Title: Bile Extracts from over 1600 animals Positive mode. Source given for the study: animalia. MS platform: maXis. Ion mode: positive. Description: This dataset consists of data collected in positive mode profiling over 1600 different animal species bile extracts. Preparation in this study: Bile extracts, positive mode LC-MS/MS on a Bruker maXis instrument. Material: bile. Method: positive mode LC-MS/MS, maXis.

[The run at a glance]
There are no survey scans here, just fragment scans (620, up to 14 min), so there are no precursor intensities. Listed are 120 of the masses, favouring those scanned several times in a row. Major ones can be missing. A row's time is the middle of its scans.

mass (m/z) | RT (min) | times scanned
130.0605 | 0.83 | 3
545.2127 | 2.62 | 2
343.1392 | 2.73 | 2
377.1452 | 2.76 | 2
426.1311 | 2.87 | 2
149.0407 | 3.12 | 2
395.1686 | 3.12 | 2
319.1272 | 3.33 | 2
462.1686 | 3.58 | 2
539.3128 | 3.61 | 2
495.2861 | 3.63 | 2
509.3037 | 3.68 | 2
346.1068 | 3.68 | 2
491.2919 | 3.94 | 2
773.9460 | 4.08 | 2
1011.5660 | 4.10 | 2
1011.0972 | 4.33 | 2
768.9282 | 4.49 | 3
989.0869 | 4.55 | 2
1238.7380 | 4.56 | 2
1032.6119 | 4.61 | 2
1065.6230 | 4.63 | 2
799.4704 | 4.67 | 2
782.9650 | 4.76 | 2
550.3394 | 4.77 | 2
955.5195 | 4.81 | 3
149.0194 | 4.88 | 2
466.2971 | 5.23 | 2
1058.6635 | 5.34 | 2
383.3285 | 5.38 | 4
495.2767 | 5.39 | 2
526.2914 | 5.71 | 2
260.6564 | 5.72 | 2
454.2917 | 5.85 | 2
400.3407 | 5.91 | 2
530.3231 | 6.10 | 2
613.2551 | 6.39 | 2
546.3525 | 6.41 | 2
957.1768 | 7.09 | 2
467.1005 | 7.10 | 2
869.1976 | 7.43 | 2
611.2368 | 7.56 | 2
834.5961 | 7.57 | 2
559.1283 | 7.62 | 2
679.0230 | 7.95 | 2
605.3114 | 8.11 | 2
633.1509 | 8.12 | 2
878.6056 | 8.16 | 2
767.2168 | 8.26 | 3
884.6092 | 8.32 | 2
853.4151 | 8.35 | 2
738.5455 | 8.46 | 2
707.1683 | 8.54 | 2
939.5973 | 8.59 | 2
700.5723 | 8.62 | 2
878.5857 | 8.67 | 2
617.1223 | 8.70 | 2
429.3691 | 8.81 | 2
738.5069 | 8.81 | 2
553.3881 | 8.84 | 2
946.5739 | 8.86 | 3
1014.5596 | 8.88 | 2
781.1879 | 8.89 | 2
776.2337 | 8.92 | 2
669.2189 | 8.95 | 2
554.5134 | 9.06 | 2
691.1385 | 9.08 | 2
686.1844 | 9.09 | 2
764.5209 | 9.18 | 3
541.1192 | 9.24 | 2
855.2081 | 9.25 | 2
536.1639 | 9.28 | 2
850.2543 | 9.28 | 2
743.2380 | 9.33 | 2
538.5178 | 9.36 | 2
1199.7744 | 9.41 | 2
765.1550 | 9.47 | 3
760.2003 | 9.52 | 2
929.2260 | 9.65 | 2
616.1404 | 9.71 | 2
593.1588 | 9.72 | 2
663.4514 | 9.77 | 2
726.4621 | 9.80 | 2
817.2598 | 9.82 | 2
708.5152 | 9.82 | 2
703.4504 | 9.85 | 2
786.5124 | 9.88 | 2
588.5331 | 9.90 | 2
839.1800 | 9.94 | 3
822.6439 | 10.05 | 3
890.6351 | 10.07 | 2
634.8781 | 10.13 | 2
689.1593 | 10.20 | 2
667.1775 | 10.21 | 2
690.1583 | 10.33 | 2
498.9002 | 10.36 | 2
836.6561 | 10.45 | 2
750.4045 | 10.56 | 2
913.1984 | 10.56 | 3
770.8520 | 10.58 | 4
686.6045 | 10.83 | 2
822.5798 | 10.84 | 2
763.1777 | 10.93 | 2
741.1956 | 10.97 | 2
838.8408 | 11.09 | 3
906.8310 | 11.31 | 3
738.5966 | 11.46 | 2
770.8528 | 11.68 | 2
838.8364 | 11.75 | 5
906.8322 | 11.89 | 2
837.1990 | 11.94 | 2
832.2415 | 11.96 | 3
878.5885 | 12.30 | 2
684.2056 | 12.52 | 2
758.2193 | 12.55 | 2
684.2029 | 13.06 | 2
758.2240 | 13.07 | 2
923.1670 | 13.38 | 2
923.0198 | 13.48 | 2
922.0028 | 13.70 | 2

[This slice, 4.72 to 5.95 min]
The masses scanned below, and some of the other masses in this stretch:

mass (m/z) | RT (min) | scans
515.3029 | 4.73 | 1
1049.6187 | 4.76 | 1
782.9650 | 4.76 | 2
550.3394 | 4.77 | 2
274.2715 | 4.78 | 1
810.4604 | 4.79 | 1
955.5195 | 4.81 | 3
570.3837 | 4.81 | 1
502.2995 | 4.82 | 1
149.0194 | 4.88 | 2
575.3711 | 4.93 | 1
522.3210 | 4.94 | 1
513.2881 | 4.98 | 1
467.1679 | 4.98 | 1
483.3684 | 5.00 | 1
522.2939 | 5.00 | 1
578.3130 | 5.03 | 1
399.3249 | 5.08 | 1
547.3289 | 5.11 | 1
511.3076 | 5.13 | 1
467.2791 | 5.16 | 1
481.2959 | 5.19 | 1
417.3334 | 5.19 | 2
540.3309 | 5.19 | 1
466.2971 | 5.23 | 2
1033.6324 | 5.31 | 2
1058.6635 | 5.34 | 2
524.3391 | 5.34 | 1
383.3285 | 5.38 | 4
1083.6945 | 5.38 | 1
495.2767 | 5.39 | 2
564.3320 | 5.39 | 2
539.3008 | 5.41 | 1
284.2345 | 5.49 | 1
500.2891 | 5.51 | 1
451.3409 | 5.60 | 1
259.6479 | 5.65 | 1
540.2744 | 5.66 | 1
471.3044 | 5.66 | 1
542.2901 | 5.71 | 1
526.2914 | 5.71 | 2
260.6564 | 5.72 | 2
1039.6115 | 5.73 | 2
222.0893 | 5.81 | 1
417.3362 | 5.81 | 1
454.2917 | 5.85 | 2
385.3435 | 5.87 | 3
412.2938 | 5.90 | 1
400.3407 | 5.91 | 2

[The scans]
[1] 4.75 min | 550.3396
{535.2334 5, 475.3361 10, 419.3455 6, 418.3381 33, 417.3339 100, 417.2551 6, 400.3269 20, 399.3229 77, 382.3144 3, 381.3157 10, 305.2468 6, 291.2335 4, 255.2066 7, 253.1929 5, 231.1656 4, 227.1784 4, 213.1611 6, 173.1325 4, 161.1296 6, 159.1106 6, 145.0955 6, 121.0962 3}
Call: C27H52NO8S+; most likely C27H48O8S as [M+NH4]+. No structure assigned.

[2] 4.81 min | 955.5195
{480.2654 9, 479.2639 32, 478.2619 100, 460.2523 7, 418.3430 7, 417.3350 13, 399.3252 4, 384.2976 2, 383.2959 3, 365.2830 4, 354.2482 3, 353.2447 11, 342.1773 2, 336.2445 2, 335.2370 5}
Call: C52H79N2O10S2+; most likely C26H39NO5S as [2M+H]+. No structure assigned. Class: Steroids and steroid derivatives. Another ion of the same compound would help confirm this.

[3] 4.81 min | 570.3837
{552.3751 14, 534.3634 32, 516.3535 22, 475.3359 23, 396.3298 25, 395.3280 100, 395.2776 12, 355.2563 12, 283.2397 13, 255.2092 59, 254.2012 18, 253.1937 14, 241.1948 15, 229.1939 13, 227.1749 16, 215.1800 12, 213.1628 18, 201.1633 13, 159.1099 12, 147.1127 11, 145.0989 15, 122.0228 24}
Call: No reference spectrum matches. Formula: undetermined. Mass differences fit H2O to 552.3751, 2 H2O to 534.3634, 3 H2O to 516.3535.

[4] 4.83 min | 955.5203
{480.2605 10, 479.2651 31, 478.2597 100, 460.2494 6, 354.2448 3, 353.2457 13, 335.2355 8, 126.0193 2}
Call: C52H79N2O10S2+; most likely C26H39NO5S as [2M+H]+. No structure assigned. Another ion of the same compound would help confirm this.

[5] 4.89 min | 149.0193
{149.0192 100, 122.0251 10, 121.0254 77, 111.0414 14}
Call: Best ion formula, uncertain: C6H6NaO3+. Possibly formed in the source.
Peak assignments:
- 149.0192: precursor
- 121.0254: C5H6NaO2+

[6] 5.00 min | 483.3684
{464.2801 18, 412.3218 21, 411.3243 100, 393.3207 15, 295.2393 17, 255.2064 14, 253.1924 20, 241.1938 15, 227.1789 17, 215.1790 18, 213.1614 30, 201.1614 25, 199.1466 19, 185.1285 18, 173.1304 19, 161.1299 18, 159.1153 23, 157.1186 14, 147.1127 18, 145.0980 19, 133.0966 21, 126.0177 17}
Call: Best ion formula, uncertain: C28H51O6+.

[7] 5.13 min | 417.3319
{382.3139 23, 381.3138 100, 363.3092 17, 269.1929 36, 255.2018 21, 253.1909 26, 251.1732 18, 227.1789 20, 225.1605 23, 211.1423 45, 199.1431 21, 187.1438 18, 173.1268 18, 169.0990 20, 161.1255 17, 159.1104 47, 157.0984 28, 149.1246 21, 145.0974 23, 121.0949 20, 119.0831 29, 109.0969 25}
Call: Composition C27H45O3+; not identified further. This scan alone may not settle the call. Much of the strong signal is not assigned to this ion.

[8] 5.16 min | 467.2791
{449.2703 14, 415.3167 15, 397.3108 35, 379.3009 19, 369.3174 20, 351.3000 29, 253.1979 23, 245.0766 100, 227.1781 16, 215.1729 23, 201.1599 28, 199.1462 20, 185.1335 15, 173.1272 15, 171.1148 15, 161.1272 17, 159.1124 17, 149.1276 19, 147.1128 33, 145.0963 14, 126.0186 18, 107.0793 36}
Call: Composition C26H43O5S+; not identified further. This scan alone may not settle the call. Much of the strong signal is not assigned to this ion.

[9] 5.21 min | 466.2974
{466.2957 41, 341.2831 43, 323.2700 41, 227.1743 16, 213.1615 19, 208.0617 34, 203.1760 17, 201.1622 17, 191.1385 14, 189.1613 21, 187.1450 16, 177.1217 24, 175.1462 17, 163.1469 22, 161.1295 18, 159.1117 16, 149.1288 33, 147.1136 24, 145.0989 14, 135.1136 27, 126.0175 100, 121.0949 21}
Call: Composition C26H44NO4S+; not identified further.

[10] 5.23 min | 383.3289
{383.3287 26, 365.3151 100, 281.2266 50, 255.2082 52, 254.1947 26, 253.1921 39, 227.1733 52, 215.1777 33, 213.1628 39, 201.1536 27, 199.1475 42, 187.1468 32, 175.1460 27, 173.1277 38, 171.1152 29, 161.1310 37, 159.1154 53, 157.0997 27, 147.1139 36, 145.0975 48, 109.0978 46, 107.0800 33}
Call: C22H43N2O3+; most likely C22H42N2O3 as [M+H]+. No structure assigned. This scan alone may not settle the call.
Peak assignments:
- 383.3287: precursor
- 365.3151: C22H41N2O2+
- 253.1921: C14H25N2O2+
- 227.1733: C12H23N2O2+
- 199.1475: C15H19+
- 187.1468: C14H19+
- 173.1277: C8H17N2O2+
- 171.1152: C13H15+
- 161.1310: C12H17+
- 159.1154: C12H15+
- 157.0997: C12H13+
- 147.1139: C6H15N2O2+
- 145.0975: C6H13N2O2+
- 107.0800: C3H11N2O2+

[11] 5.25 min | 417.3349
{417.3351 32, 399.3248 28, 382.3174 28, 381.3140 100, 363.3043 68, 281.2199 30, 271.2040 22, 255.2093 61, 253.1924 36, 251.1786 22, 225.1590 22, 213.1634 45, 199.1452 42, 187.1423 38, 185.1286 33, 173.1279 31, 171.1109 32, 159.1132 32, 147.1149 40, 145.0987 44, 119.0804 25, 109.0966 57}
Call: Composition C27H45O3+; not identified further. This scan alone may not settle the call. Much of the strong signal is not assigned to this ion.

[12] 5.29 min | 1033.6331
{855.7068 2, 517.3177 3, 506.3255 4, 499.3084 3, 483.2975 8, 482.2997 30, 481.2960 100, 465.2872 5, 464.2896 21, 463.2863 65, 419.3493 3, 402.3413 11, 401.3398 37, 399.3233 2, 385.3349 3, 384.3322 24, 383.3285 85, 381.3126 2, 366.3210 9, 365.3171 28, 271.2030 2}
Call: Best ion formula, uncertain: C54H97O14S2+.
Peak assignments:
- 401.3398: C27H45O2+
- 383.3285: C27H43O+
- 365.3171: C27H41+

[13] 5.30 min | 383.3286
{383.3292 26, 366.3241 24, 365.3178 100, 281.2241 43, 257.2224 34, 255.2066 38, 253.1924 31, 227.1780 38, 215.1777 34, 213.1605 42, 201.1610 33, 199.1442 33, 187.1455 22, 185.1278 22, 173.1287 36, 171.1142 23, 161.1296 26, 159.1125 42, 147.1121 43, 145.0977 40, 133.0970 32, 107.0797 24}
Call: Composition C27H43O+; not identified further. This scan alone may not settle the call. Much of the strong signal is not assigned to this ion.

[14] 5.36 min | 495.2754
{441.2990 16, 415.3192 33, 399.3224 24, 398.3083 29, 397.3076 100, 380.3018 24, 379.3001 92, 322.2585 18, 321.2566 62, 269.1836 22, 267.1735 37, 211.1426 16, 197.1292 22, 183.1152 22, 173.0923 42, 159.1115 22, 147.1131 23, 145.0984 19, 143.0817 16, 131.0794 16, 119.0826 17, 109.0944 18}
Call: Composition C27H43O6S+; not identified further. This scan alone may not settle the call. Much of the strong signal is not assigned to this ion.

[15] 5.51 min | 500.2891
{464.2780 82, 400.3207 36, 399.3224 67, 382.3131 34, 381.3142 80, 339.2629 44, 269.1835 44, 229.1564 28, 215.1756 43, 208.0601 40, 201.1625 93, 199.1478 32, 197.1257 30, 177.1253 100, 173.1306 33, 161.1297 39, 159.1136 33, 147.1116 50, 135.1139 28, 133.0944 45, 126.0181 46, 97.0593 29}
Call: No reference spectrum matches. Formula: undetermined. Small ions: 147.1116 C6H15N2O2+.

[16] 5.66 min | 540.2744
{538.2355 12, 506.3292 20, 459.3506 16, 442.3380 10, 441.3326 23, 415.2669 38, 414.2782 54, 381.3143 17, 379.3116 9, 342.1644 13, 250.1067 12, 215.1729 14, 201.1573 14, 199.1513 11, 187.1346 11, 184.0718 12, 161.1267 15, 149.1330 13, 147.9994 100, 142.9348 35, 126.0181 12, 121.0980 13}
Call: Best ion formula, uncertain: C26H45NNaO7S+. What was isolated is the M+2 isotope of that ion.

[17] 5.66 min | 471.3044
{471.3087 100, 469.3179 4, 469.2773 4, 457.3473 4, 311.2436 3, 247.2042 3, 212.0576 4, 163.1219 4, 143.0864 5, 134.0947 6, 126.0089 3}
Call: C27H44NaO5+; most likely C27H44O5 as [M+Na]+. No structure assigned. This scan alone may not settle the call.
Peak assignments:
- 471.3087: precursor
- 143.0864: C11H11+

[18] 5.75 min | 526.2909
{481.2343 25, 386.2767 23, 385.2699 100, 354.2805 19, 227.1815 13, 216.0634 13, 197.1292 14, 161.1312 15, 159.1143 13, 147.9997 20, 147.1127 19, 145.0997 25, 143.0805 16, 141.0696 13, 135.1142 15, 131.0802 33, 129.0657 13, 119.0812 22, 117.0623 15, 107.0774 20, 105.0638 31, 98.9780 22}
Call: Composition C27H45NO7P+; not identified further.

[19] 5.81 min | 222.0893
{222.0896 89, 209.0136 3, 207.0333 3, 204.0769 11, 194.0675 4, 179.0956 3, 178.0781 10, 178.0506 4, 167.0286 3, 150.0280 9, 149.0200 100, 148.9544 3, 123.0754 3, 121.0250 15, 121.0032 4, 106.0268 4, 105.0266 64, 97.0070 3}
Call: Composition C15H12NO+; not identified further. This scan alone may not settle the call. Much of the strong signal is not assigned to this ion.

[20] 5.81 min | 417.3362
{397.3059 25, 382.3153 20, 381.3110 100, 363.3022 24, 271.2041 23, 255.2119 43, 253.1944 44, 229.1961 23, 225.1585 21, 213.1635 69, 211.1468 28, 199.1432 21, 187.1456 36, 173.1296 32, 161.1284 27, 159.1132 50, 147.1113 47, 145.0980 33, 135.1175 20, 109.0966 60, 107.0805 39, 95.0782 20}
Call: Composition C27H45O3+; not identified further. This scan alone may not settle the call. Much of the strong signal is not assigned to this ion.

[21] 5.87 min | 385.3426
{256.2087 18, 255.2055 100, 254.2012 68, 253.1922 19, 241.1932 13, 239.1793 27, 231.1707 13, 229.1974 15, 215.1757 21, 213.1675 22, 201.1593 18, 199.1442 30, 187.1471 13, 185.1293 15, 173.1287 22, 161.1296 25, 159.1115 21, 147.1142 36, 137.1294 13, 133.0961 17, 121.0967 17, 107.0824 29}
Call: Composition C27H45O+; not identified further. This scan alone may not settle the call. Much of the strong signal is not assigned to this ion.

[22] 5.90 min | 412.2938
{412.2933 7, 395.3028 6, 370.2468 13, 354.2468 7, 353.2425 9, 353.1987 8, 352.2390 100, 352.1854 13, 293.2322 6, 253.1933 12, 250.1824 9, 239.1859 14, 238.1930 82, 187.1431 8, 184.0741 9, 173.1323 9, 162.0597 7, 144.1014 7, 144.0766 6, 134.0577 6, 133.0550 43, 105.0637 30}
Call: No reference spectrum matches. Formula: undetermined. Mass differences fit C3H6 to 370.2468.

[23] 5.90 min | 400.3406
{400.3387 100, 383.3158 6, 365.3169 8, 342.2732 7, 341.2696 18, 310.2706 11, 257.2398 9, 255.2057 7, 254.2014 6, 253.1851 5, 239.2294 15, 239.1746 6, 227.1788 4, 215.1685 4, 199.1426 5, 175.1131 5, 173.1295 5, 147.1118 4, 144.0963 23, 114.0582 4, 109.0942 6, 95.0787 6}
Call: Best ion formula, uncertain: C23H46NO4+.

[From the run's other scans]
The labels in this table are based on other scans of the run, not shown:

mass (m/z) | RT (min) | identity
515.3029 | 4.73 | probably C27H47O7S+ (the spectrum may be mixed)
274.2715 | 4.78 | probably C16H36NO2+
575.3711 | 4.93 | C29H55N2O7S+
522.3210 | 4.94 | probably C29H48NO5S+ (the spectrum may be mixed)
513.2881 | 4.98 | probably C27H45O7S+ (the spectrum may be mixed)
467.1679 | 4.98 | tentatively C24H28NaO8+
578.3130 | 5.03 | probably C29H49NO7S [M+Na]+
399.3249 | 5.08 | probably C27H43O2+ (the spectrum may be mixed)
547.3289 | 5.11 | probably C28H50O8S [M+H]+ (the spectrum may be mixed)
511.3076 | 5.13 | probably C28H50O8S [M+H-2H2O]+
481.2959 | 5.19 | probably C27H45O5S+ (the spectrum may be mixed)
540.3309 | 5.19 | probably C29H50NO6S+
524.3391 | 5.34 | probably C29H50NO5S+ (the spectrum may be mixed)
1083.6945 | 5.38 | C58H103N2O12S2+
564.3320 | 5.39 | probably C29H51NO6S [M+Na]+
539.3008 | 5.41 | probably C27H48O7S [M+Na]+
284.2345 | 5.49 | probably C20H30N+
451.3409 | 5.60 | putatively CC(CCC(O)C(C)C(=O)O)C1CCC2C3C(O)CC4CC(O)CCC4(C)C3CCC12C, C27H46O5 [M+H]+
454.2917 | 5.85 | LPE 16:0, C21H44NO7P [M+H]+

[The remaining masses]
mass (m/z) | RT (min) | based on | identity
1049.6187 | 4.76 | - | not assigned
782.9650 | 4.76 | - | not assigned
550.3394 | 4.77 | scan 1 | probably C27H48O8S [M+NH4]+
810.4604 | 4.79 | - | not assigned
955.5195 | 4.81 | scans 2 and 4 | probably C26H39NO5S [2M+H]+
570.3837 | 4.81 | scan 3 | not assigned
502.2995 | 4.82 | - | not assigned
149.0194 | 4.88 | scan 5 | tentatively C6H6NaO3+
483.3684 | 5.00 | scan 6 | tentatively C28H51O6+
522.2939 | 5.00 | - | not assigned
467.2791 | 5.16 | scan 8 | probably C26H43O5S+ (the spectrum may be mixed)
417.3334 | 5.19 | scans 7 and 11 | probably C27H45O3+ (the spectrum may be mixed)
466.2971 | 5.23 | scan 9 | probably C26H44NO4S+
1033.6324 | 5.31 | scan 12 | tentatively C54H97O14S2+
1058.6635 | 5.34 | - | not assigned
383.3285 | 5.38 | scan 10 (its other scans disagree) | probably C22H42N2O3 [M+H]+
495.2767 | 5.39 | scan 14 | probably C27H43O6S+ (the spectrum may be mixed)
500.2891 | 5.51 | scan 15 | not assigned
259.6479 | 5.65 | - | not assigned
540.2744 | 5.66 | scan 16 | perhaps an isotope peak of C26H45NNaO7S+
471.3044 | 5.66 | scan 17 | probably C27H44O5 [M+Na]+
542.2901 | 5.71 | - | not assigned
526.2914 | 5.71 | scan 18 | probably C27H45NO7P+
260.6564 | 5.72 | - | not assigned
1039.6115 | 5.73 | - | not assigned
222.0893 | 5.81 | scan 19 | probably C15H12NO+ (the spectrum may be mixed)
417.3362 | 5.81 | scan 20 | probably C27H45O3+ (the spectrum may be mixed)
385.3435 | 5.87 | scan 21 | probably C27H45O+ (the spectrum may be mixed)
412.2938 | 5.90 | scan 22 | not assigned
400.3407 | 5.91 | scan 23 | tentatively C23H46NO4+